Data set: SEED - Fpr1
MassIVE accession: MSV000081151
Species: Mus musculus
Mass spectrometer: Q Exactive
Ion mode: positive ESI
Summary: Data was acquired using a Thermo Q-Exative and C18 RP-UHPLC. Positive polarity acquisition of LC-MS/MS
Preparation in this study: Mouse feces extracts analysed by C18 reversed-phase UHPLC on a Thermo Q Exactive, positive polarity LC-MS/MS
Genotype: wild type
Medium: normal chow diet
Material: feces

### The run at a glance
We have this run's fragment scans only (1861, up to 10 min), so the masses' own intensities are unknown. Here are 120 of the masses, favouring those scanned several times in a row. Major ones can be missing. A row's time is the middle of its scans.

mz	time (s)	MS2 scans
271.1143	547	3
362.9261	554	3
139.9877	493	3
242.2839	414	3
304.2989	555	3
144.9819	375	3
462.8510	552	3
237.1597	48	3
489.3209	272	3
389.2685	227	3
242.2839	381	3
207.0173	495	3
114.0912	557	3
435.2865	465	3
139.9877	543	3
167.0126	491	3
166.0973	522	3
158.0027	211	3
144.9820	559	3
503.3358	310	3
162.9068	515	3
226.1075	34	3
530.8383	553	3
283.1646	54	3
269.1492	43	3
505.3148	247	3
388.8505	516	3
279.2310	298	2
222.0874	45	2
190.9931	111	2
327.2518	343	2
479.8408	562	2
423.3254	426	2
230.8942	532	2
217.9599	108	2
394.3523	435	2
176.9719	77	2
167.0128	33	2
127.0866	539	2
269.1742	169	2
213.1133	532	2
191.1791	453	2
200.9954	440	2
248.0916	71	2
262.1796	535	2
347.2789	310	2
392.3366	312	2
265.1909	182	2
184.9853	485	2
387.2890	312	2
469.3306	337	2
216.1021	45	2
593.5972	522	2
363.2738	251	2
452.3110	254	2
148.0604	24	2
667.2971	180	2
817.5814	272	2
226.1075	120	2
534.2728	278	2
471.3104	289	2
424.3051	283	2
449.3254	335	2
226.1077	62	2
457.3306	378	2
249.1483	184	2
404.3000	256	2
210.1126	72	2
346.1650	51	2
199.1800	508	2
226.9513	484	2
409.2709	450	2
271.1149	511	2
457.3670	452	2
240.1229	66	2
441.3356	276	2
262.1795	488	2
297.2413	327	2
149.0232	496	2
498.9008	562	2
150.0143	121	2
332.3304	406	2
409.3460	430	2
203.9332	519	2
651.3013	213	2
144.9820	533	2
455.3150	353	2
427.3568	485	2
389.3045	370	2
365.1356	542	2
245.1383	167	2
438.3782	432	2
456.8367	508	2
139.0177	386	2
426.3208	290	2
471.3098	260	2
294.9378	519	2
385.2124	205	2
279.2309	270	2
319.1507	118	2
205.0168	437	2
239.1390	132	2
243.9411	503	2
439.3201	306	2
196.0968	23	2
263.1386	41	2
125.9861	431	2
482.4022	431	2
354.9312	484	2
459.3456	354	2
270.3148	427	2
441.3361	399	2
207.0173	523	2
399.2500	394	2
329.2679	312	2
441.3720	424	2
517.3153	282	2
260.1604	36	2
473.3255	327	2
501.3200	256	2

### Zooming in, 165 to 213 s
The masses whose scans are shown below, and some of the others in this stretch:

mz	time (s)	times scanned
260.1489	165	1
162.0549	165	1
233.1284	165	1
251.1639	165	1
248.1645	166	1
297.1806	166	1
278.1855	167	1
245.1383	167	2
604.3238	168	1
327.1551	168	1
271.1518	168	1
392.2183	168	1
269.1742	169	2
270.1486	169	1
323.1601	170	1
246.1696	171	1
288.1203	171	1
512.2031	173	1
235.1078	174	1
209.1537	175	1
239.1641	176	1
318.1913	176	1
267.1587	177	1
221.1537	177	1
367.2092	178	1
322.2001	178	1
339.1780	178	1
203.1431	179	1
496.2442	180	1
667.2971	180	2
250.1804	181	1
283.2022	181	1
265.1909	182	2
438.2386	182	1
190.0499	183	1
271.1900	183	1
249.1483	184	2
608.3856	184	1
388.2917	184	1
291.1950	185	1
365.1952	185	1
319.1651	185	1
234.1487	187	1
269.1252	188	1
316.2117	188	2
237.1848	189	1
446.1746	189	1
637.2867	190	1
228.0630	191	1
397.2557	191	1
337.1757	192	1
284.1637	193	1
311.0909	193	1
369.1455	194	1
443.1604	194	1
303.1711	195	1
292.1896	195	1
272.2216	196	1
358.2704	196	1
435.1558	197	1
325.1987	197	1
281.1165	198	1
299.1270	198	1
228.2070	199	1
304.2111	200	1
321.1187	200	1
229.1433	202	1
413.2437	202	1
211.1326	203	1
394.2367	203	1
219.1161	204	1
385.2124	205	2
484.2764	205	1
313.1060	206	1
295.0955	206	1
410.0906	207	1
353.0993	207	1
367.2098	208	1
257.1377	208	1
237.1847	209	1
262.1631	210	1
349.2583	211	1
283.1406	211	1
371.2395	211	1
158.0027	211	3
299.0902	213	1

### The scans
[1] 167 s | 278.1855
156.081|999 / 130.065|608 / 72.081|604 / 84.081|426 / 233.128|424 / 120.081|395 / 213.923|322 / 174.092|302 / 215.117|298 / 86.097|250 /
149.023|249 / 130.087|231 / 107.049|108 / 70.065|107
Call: C15H24N3O2+; most likely C15H20N2O2 as [M+NH4]+. No structure assigned. Class: Indoles and derivatives.
Possible structures for C15H20N2O2 [M+NH4]+ (probability): 26% N-[(2S)-1-hydroxy-3-(1H-indol-3-yl)propan-2-yl]butanamide, CCCC(=O)NC(CO)Cc1c[nH]c2ccccc12; 3% CC(C)C(=O)NC(CO)Cc1c[nH]c2ccccc12 (in silico); 71% something else
Fragment ions: m/z 70.065 C4H8N+; m/z 72.081 C4H10N+; m/z 84.081 C5H10N+ (loss of C10H14N2O2); m/z 86.097 C5H12N+ (loss of C10H12N2O2); m/z 107.049 C7H7O+ (loss of C8H17N3O); m/z 120.081 C8H10N+ (loss of C7H14N2O2); m/z 130.065 C9H8N+ (loss of C6H16N2O2); m/z 130.087 C6H12NO2+ (loss of C9H12N2); m/z 174.092 C11H12NO+ (loss of C4H12N2O); m/z 215.117 C13H15N2O+; m/z 233.128 C13H17N2O2+ (loss of C2H7N)

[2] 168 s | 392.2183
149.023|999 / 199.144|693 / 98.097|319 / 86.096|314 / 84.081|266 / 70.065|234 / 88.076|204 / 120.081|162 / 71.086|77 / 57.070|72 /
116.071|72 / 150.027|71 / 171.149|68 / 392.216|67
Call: Best ion formula, uncertain: C20H30N3O5+.
Fragment ions: m/z 57.070 C4H9+; m/z 70.065 C4H8N+; m/z 71.086 C5H11+; m/z 84.081 C5H10N+; m/z 86.096 C5H12N+; m/z 88.076 C4H10NO+; m/z 98.097 C6H12N+; m/z 116.071 C5H10NO2+; m/z 120.081 C8H10N+; m/z 149.023 C8H5O3+; m/z 171.149 C9H19N2O+; m/z 199.144 C10H19N2O2+ (loss of C10H11NO3); m/z 392.216 precursor

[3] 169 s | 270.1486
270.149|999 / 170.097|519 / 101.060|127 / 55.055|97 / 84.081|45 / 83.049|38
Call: C17H20NO2+; most likely C17H20NO2 as [M]+. No structure assigned.
Possible structures for C17H20NO2 [M]+ (probability): 9% O=C(O)CCCC[n+]1ccc(Cc2ccccc2)cc1 (in silico); 8% O=C(O)CCCC[n+]1cccc(Cc2ccccc2)c1 (in silico); 83% something else
Fragment ions: m/z 55.055 C4H7+; m/z 83.049 C5H7O+ (loss of C12H13NO); m/z 84.081 C5H10N+ (loss of C12H10O2); m/z 101.060 C5H9O2+ (loss of C12H11N); m/z 170.097 C12H12N+ (loss of C5H8O2); m/z 270.149 precursor

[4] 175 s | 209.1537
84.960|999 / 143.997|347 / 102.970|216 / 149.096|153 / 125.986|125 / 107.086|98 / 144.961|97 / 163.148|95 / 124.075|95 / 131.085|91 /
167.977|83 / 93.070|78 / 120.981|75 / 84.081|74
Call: Best ion formula, uncertain: C13H21O2+. Some main peaks are unassigned, so the spectrum may be mixed.

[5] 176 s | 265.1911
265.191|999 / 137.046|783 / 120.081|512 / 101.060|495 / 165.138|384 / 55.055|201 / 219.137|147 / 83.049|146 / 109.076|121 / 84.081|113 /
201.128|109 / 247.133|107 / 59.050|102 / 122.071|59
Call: Fragments with one fitting formula: 165.138 C10H17N2+, 120.081 C8H10N+, 109.076 C6H9N2+, 84.081 C5H10N+, 59.050 C3H7O+, 55.055 C4H7+. Possible markers: 120.081 (phenylalanine immonium).

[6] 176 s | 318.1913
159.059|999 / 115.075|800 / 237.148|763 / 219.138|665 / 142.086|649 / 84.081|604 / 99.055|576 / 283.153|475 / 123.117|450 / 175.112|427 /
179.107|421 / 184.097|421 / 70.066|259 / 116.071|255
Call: Best ion formula, uncertain: C15H28NO6+. The call may need more than this one scan.
Fragment ions: m/z 70.066 C4H8N+; m/z 84.081 C5H10N+; m/z 115.075 C6H11O2+; m/z 116.071 C5H10NO2+; m/z 123.117 C9H15+ (loss of C6H13NO6); m/z 142.086 C7H12NO2+ (loss of C8H16O4); m/z 175.112 C12H15O+; m/z 184.097 C9H14NO3+ (loss of C6H14O3); m/z 219.138 C14H19O2+; m/z 237.148 C14H21O3+; m/z 283.153 C15H23O5+ (loss of H2O + NH3)

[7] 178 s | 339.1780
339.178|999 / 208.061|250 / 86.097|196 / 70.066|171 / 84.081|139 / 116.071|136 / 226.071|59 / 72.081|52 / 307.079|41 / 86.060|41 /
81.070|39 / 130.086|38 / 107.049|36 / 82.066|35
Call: Fragments with one fitting formula: 116.071 C5H10NO2+, 86.097 C5H12N+, 86.060 C4H8NO+, 84.081 C5H10N+, 82.066 C5H8N+, 81.070 C6H9+, 72.081 C4H10N+, 70.066 C4H8N+. Possible markers: 86.097 (leucine or isoleucine immonium), 84.081 (lysine or pipecolate immonium), 70.066 (proline immonium).

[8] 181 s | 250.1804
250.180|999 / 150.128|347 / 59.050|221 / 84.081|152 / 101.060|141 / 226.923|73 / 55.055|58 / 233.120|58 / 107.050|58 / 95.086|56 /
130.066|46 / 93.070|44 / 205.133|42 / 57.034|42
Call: C15H24NO2+; most likely C15H23NO2 as [M+H]+. No structure assigned.
Fragment ions: m/z 55.055 C4H7+ (loss of C11H17NO2); m/z 57.034 C3H5O+ (loss of C12H19NO); m/z 59.050 C3H7O+ (loss of C12H17NO); m/z 84.081 C5H10N+ (loss of C10H14O2); m/z 93.070 C7H9+ (loss of C8H15NO2); m/z 95.086 C7H11+ (loss of C8H13NO2); m/z 101.060 C5H9O2+ (loss of C10H15N); m/z 107.050 C7H7O+ (loss of C8H17NO); m/z 130.066 C9H8N+; m/z 150.128 C10H16N+ (loss of C5H8O2); m/z 250.180 precursor

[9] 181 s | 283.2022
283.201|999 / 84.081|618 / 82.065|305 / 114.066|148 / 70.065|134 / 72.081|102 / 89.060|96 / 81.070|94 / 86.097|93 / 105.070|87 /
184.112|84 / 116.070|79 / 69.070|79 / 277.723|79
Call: Best ion formula, uncertain: C15H27N2O3+. Class: Carboxylic acids and derivatives. This scan alone may not settle the call.
Fragment ions: m/z 69.070 C5H9+; m/z 70.065 C4H8N+; m/z 72.081 C4H10N+; m/z 81.070 C6H9+; m/z 82.065 C5H8N+; m/z 84.081 C5H10N+ (loss of C10H17NO3); m/z 86.097 C5H12N+ (loss of C10H15NO3); m/z 105.070 C8H9+ (loss of C7H18N2O3); m/z 116.070 C5H10NO2+ (loss of C10H17NO); m/z 184.112 C13H14N+; m/z 283.201 precursor

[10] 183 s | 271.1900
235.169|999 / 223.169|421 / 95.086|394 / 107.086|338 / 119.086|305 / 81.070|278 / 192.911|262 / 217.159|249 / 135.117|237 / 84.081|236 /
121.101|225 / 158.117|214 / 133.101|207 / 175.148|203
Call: Mass differences fit 2 H2O to 235.169, 3 H2O to 217.159. Fragments with one fitting formula: 135.117 C10H15+, 121.101 C9H13+, 107.086 C8H11+, 95.086 C7H11+, 84.081 C5H10N+, 81.070 C6H9+. Possible markers: 84.081 (lysine or pipecolate immonium).

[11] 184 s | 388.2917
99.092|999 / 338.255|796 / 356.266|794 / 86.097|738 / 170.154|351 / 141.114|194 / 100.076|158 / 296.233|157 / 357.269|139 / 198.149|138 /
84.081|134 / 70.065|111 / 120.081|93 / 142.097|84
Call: Mass differences fit CH4O to 356.266. Fragments with one fitting formula: 120.081 C8H10N+, 99.092 C5H11N2+, 86.097 C5H12N+, 84.081 C5H10N+, 70.065 C4H8N+. Possible markers: 86.097 (leucine or isoleucine immonium). Formula candidates: C18H38N5O4+, score 0.13.

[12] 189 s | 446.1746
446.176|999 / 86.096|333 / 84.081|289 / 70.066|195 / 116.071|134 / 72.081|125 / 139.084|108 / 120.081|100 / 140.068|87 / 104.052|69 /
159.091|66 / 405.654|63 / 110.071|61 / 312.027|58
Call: Fragments with one fitting formula: 159.091 C10H11N2+, 120.081 C8H10N+, 116.071 C5H10NO2+, 86.096 C5H12N+, 84.081 C5H10N+, 72.081 C4H10N+, 70.066 C4H8N+. Possible markers: 159.091 (tryptophan immonium), 120.081 (phenylalanine immonium), 86.096 (leucine or isoleucine immonium).

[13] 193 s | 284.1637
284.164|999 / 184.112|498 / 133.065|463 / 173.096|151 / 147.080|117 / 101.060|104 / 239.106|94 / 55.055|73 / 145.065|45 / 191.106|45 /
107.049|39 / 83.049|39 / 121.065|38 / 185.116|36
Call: Best ion formula, uncertain: C18H22NO2+.
Fragment ions: m/z 55.055 C4H7+; m/z 83.049 C5H7O+; m/z 101.060 C5H9O2+ (loss of C13H13N); m/z 107.049 C7H7O+ (loss of C11H15NO); m/z 121.065 C8H9O+ (loss of C10H13NO); m/z 133.065 C9H9O+ (loss of C9H13NO); m/z 145.065 C10H9O+ (loss of C8H13NO); m/z 147.080 C10H11O+ (loss of C8H11NO); m/z 173.096 C12H13O+ (loss of C6H9NO); m/z 184.112 C13H14N+ (loss of C5H8O2); m/z 191.106 C12H15O2+ (loss of C6H7N); m/z 239.106 C16H15O2+ (loss of C2H7N); m/z 284.164 precursor

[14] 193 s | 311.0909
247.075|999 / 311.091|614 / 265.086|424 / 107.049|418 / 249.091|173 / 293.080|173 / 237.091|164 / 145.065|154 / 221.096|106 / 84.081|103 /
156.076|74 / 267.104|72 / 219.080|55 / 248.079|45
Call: Mass differences fit H2O to 293.080, CH2O2 to 265.086, CH2O2 + H2O to 247.075, C2H2O3 to 237.091. Fragments with one fitting formula: 84.081 C5H10N+.

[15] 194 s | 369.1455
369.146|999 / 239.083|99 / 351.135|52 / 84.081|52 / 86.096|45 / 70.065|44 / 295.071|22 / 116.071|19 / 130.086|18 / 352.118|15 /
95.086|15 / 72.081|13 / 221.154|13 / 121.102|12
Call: Mass differences fit H2O to 351.135. Formula candidates: C20H21N2O5+, score 0.62. The first would be C20H20N2O5 as [M+H]+. If C20H21N2O5+: fragments: 352.118 C20H18NO5+, 351.135 C20H19N2O4+, 295.071 C16H11N2O4+, 239.083 C14H11N2O2+, 130.086 C6H12NO2+, 121.102 C9H13+, 116.071 C5H10NO2+, 95.086 C7H11+, 86.096 C5H12N+, 84.081 C5H10N+, 72.081 C4H10N+, 70.065 C4H8N+.

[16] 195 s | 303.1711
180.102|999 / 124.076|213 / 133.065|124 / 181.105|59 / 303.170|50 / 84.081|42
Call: Best ion formula, uncertain: C17H23N2O3+.
Fragment ions: m/z 84.081 C5H10N+; m/z 124.076 C7H10NO+ (loss of C10H13NO2); m/z 133.065 C9H9O+ (loss of C8H14N2O2); m/z 180.102 C10H14NO2+ (loss of C7H9NO); m/z 303.170 precursor

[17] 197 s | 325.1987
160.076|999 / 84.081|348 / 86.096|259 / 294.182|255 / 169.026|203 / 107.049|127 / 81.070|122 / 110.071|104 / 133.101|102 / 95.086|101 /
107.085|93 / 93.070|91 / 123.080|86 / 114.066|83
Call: Fragments with one fitting formula: 133.101 C10H13+, 107.085 C8H11+, 95.086 C7H11+, 93.070 C7H9+, 86.096 C5H12N+, 84.081 C5H10N+, 81.070 C6H9+. Possible markers: 86.096 (leucine or isoleucine immonium), 84.081 (lysine or pipecolate immonium).

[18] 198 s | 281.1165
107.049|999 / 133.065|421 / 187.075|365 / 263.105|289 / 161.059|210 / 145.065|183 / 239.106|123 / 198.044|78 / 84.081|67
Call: Ion formula C18H17O3+; adduct and structure open.
Possible structures (probability): 24% Enterolactone, O=C1OCC(Cc2cccc(O)c2)C1Cc1cccc(O)c1 as [M+H-H2O]+; 9% O=CC(=Cc1ccc(O)cc1)CC=Cc1ccc(O)cc1 as [M+H]+; 67% something else
Fragment ions: m/z 107.049 C7H7O+ (loss of C11H10O2); m/z 133.065 C9H9O+ (loss of C9H8O2); m/z 145.065 C10H9O+ (loss of C8H8O2); m/z 161.059 C10H9O2+ (loss of C8H8O); m/z 187.075 C12H11O2+ (loss of C6H6O); m/z 239.106 C16H15O2+ (loss of C2H2O)

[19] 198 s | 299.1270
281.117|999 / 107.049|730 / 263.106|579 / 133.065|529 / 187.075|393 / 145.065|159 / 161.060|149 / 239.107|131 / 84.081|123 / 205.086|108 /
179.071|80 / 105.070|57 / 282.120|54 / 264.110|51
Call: Enterolactone, C18H18O4, [M+H]+, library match (level 2). SMILES c1ccc(O)cc1CC1COC(=O)C1Cc1cccc(O)c1 Stereochemistry is not determined.
Fragment ions: m/z 107.049 C7H7O+ from *Cc1cccc(O)c1; m/z 133.065 C9H9O+ (loss of C9H10O3); m/z 145.065 C10H9O+ (loss of C8H10O3); m/z 161.060 C10H9O2+ (loss of C8H10O2); m/z 179.071 C10H11O3+ (loss of C8H8O); m/z 187.075 C12H11O2+ (loss of C6H8O2); m/z 205.086 C12H13O3+ (loss of C6H6O); m/z 239.107 C16H15O2+ (loss of C2H4O2); m/z 263.106 C18H15O2+ (loss of 2 H2O); m/z 281.117 C18H17O3+ (loss of H2O)

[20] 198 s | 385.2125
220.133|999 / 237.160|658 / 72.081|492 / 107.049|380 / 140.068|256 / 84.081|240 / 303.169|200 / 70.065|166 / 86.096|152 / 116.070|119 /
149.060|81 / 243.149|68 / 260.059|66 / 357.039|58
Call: Fragments with one fitting formula: 116.070 C5H10NO2+, 86.096 C5H12N+, 84.081 C5H10N+, 72.081 C4H10N+, 70.065 C4H8N+. Possible markers: 86.096 (leucine or isoleucine immonium), 84.081 (lysine or pipecolate immonium), 70.065 (proline immonium). Formula candidates: C22H29N2O4+, score 0.25.

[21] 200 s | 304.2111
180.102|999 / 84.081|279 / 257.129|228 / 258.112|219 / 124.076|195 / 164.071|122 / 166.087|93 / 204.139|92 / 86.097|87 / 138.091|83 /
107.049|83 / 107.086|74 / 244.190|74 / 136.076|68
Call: Best ion formula, uncertain: C15H30NO5+. The call may need more than this one scan. Some main peaks are unassigned, so the spectrum may be mixed.

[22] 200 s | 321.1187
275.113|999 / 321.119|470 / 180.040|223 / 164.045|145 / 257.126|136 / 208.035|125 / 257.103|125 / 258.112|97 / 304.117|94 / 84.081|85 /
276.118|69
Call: C14H17N4O5+; most likely C14H16N4O5 as [M+H]+. No structure assigned. Class: Carboxylic acids and derivatives.
Fragment ions: m/z 84.081 C5H10N+; m/z 164.045 C7H6N3O2+ (loss of C7H11NO3); m/z 180.040 C7H6N3O3+ (loss of C7H11NO2); m/z 208.035 C8H6N3O4+ (loss of C6H11NO); m/z 257.103 C13H13N4O2+ (loss of CH2O2 + H2O); m/z 275.113 C13H15N4O3+ (loss of CH2O2); m/z 321.119 precursor

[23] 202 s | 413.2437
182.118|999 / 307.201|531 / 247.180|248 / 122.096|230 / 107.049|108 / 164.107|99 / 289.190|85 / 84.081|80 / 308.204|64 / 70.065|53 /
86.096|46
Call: Best ion formula, uncertain: C24H33N2O4+.
Fragment ions: m/z 70.065 C4H8N+; m/z 84.081 C5H10N+; m/z 86.096 C5H12N+; m/z 107.049 C7H7O+; m/z 122.096 C8H12N+; m/z 164.107 C10H14NO+; m/z 182.118 C10H16NO2+; m/z 247.180 C15H23N2O+ (loss of C9H10O3); m/z 289.190 C17H25N2O2+ (loss of C7H8O2); m/z 307.201 C17H27N2O3+ (loss of C7H6O)

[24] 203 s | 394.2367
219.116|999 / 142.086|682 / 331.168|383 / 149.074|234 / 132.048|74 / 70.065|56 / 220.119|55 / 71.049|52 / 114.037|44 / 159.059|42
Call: Fragments with one fitting formula: 70.065 C4H8N+. Formula candidates: C17H36N3O5S+, score 0.11.

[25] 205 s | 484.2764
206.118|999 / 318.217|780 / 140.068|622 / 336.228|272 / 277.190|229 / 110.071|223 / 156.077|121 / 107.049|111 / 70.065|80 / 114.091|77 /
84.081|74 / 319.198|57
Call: Tentatively CC(=O)NCCCCN(CCCNC(=O)CCc1ccc(O)cc1)C(=O)CCc1ccc(O)cc1 (C27H37N3O5, [M+H]+).
Possible structures for C27H37N3O5 [M+H]+ (probability): 63% CC(=O)NCCCCN(CCCNC(=O)CCc1ccc(O)cc1)C(=O)CCc1ccc(O)cc1; 37% something else
Fragment ions: m/z 70.065 C4H8N+; m/z 84.081 C5H10N+; m/z 107.049 C7H7O+; m/z 110.071 C5H8N3+; m/z 114.091 C6H12NO+; m/z 156.077 C6H10N3O2+; m/z 206.118 C12H16NO2+; m/z 277.190 C16H25N2O2+; m/z 318.217 C18H28N3O2+ (loss of C9H10O3); m/z 336.228 C18H30N3O3+ (loss of C9H8O2)

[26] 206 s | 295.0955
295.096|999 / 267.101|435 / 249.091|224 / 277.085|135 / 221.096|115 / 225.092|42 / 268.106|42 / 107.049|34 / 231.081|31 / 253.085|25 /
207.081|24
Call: Ion formula C18H15O4+; adduct and structure open.
Fragment ions: m/z 107.049 C7H7O+ (loss of C11H8O3); m/z 207.081 C15H11O+ (loss of C3H4O3); m/z 221.096 C16H13O+ (loss of C2H2O3); m/z 225.092 C15H13O2+ (loss of C3H2O2); m/z 231.081 C17H11O+ (loss of CH2O2 + H2O); m/z 249.091 C17H13O2+ (loss of CH2O2); m/z 253.085 C16H13O3+ (loss of C2H2O); m/z 267.101 C17H15O3+ (loss of CO); m/z 277.085 C18H13O3+ (loss of H2O); m/z 295.096 precursor

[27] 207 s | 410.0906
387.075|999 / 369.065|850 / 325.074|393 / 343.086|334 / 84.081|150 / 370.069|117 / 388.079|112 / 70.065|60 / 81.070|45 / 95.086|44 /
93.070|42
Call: Fragments with one fitting formula: 84.081 C5H10N+, 70.065 C4H8N+.

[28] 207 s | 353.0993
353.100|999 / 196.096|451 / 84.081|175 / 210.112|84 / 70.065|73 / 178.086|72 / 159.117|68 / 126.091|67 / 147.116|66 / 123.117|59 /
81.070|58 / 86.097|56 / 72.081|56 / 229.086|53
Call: Fragments with one fitting formula: 159.117 C12H15+, 147.116 C11H15+, 123.117 C9H15+, 86.097 C5H12N+, 84.081 C5H10N+, 81.070 C6H9+, 72.081 C4H10N+, 70.065 C4H8N+. Possible markers: 84.081 (lysine or pipecolate immonium), 70.065 (proline immonium).

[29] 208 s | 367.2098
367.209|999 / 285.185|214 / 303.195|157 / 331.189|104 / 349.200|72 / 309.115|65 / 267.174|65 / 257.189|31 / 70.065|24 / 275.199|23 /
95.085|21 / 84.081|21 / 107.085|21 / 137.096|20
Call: Formula only (level 4): C20H30O6, [M+H]+.
Fragment ions: m/z 95.085 C7H11+; m/z 107.085 C8H11+; m/z 137.096 C9H13O+; m/z 257.189 C18H25O+ (loss of C2H6O5); m/z 267.174 C19H23O+; m/z 275.199 C18H27O2+ (loss of C2H4O4); m/z 285.185 C19H25O2+; m/z 303.195 C19H27O3+ (loss of CH2O2 + H2O); m/z 331.189 C20H27O4+ (loss of 2 H2O); m/z 349.200 C20H29O5+ (loss of H2O); m/z 367.209 precursor

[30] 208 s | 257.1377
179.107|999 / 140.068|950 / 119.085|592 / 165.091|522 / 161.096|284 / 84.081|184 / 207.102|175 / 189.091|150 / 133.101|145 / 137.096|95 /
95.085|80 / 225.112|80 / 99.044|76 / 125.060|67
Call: Fragments with one fitting formula: 133.101 C10H13+, 119.085 C9H11+, 95.085 C7H11+, 84.081 C5H10N+. Possible markers: 84.081 (lysine or pipecolate immonium).

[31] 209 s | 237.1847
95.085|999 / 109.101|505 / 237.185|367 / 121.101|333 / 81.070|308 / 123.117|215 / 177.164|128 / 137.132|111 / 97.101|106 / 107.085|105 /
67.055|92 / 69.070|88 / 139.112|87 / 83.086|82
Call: C15H25O2+; most likely C15H24O2 as [M+H]+. No structure assigned.
Fragment ions: m/z 67.055 C5H7+ (loss of C10H18O2); m/z 69.070 C5H9+ (loss of C10H16O2); m/z 81.070 C6H9+ (loss of C9H16O2); m/z 83.086 C6H11+ (loss of C9H14O2); m/z 95.085 C7H11+ (loss of C8H14O2); m/z 97.101 C7H13+ (loss of C8H12O2); m/z 107.085 C8H11+ (loss of C7H14O2); m/z 109.101 C8H13+ (loss of C7H12O2); m/z 121.101 C9H13+ (loss of C6H12O2); m/z 123.117 C9H15+ (loss of C6H10O2); m/z 137.132 C10H17+ (loss of C5H8O2); m/z 139.112 C9H15O+ (loss of C6H10O); m/z 177.164 C13H21+ (loss of C2H4O2); m/z 237.185 precursor

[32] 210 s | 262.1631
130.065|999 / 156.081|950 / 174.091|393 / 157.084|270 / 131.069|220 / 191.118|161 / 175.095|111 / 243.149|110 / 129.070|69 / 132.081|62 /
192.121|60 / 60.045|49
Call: Best ion formula, uncertain: C12H24NO5+. This scan alone may not settle the call.

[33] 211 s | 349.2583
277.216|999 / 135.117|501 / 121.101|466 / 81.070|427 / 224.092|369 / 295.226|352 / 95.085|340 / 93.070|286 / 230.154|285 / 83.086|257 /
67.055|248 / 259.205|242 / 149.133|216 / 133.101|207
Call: C18H37O6+; most likely C18H36O6 as [M+H]+. No structure assigned. Class: Fatty Acyls.
Possible structures for C18H36O6 [M+H]+ (probability): 19% 9,10,12,13-Tetrahydroxyoctadecanoic acid, CCCCCC(O)C(O)CC(O)C(O)CCCCCCCC(=O)O; 5% O=C(O)CCCCCCCC(O)CCC(O)C(O)CCCCCO (in silico); 76% something else
Fragment ions: m/z 67.055 C5H7+; m/z 81.070 C6H9+; m/z 83.086 C6H11+; m/z 93.070 C7H9+; m/z 95.085 C7H11+; m/z 121.101 C9H13+; m/z 133.101 C10H13+; m/z 135.117 C10H15+; m/z 149.133 C11H17+; m/z 259.205 C18H27O+; m/z 277.216 C18H29O2+; m/z 295.226 C18H31O3+ (loss of 3 H2O)

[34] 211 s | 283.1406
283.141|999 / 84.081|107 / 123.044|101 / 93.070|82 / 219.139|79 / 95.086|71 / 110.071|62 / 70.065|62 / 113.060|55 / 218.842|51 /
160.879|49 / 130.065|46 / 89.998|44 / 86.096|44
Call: C15H20N2NaO2+; most likely C15H20N2O2 as [M+Na]+. No structure assigned. Class: Indoles and derivatives. This ion alone may not settle the call.
Fragment ions: m/z 70.065 C4H8N+; m/z 84.081 C5H10N+ (loss of C10H10NNaO2); m/z 86.096 C5H12N+ (loss of C10H8NNaO2); m/z 93.070 C7H9+ (loss of C8H11N2NaO2); m/z 95.086 C7H11+ (loss of C8H9N2NaO2); m/z 113.060 C6H9O2+ (loss of C9H11N2Na); m/z 123.044 C7H7O2+ (loss of C8H13N2Na); m/z 130.065 C9H8N+ (loss of C6H12NNaO2); m/z 219.139 C14H19O2+ (loss of CHN2Na); m/z 283.141 precursor

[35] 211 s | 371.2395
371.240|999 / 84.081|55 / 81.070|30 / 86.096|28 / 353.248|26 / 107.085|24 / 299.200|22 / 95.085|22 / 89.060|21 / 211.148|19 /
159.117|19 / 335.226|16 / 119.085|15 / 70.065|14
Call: Comes out with scan 33, and the two masses fit one molecule, C18H36O6, as [M+H]+ there and [M+Na]+ here. From this scan alone: Fragments with one fitting formula: 159.117 C12H15+, 119.085 C9H11+, 107.085 C8H11+, 95.085 C7H11+, 89.060 C4H9O2+, 86.096 C5H12N+, 84.081 C5H10N+, 81.070 C6H9+, 70.065 C4H8N+. Possible markers: 89.060 (polyethylene glycol unit), 86.096 (leucine or isoleucine immonium), 84.081 (lysine or pipecolate immonium).

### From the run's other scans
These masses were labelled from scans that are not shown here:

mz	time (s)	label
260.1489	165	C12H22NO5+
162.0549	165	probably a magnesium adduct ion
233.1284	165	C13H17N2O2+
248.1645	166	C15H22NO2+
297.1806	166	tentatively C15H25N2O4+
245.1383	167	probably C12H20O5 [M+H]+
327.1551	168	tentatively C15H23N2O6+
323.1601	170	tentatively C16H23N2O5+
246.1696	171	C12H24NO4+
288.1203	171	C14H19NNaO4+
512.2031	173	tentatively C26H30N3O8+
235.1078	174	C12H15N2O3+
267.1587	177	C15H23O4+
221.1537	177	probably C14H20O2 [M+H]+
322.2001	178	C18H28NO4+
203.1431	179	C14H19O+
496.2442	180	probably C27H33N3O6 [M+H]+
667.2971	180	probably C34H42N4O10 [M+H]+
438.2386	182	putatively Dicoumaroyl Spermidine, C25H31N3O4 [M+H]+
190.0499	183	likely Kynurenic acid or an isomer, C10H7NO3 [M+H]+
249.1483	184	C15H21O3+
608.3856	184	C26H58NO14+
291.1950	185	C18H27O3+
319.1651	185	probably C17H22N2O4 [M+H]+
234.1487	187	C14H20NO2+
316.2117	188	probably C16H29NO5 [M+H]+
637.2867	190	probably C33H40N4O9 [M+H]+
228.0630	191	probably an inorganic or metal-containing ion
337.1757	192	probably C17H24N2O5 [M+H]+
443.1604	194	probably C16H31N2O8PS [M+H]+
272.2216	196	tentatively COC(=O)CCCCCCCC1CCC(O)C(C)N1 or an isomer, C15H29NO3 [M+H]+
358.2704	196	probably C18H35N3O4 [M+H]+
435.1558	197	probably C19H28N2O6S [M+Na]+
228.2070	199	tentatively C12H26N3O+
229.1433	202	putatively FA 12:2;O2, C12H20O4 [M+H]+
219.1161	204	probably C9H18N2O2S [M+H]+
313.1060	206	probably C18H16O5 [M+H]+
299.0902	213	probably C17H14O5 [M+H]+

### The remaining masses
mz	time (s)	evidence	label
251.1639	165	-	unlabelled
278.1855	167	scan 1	probably C15H20N2O2 [M+NH4]+
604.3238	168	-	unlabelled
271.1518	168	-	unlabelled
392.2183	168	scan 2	tentatively C20H30N3O5+
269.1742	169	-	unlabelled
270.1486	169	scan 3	probably C17H20NO2 [M]+
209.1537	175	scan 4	tentatively C13H21O2+ (the spectrum may be mixed)
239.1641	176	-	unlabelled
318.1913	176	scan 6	tentatively C15H28NO6+
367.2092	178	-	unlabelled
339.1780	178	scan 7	unlabelled
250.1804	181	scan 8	probably C15H23NO2 [M+H]+
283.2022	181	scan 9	tentatively C15H27N2O3+
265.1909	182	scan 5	unlabelled
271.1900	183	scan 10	unlabelled
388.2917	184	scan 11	unlabelled
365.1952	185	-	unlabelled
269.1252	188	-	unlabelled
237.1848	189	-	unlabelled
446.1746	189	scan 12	unlabelled
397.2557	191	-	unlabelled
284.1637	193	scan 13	tentatively C18H22NO2+
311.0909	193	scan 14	unlabelled
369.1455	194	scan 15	unlabelled
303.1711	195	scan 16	tentatively C17H23N2O3+
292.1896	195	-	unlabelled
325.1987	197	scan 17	unlabelled
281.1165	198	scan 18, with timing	probably [M+H-H2O]+ of the molecule that gives 299.1270 (putatively Enterolactone)
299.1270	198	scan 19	putatively Enterolactone, C18H18O4 [M+H]+
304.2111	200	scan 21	tentatively C15H30NO5+ (the spectrum may be mixed)
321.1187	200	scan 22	probably C14H16N4O5 [M+H]+
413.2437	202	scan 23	tentatively C24H33N2O4+
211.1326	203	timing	probably [M+H-H2O]+ of the molecule that gives 229.1433 (putatively FA 12:2;O2)
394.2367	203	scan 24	unlabelled
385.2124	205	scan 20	unlabelled
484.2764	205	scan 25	tentatively CC(=O)NCCCCN(CCCNC(=O)CCc1ccc(O)cc1)C(=O)CCc1ccc(O)cc1, C27H37N3O5 [M+H]+
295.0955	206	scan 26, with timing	probably [M+H-H2O]+ of the molecule that gives 313.1060 (C18H16O5)
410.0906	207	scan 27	unlabelled
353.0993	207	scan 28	unlabelled
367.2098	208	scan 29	probably C20H30O6 [M+H]+
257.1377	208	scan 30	unlabelled
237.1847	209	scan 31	probably C15H24O2 [M+H]+
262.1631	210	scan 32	tentatively C12H24NO5+
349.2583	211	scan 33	probably C18H36O6 [M+H]+
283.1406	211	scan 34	probably C15H20N2O2 [M+Na]+
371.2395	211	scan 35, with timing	probably [M+Na]+ of the molecule that gives 349.2583 (C18H36O6)
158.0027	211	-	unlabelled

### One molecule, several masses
- At 198 s, 2 masses probably come from one molecule, putatively Enterolactone (C18H18O4): 299.1270 [M+H]+ and 281.1165 [M+H-H2O]+.
- At 202 s, 2 masses probably come from one molecule, putatively FA 12:2;O2 (C12H20O4): 229.1433 [M+H]+ and 211.1326 [M+H-H2O]+.
- At 206 s, 2 masses probably come from one molecule, C18H16O5: 313.1060 [M+H]+ and 295.0955 [M+H-H2O]+.
- At 211 s, 2 masses probably come from one molecule, C18H36O6: 349.2583 [M+H]+ and 371.2395 [M+Na]+.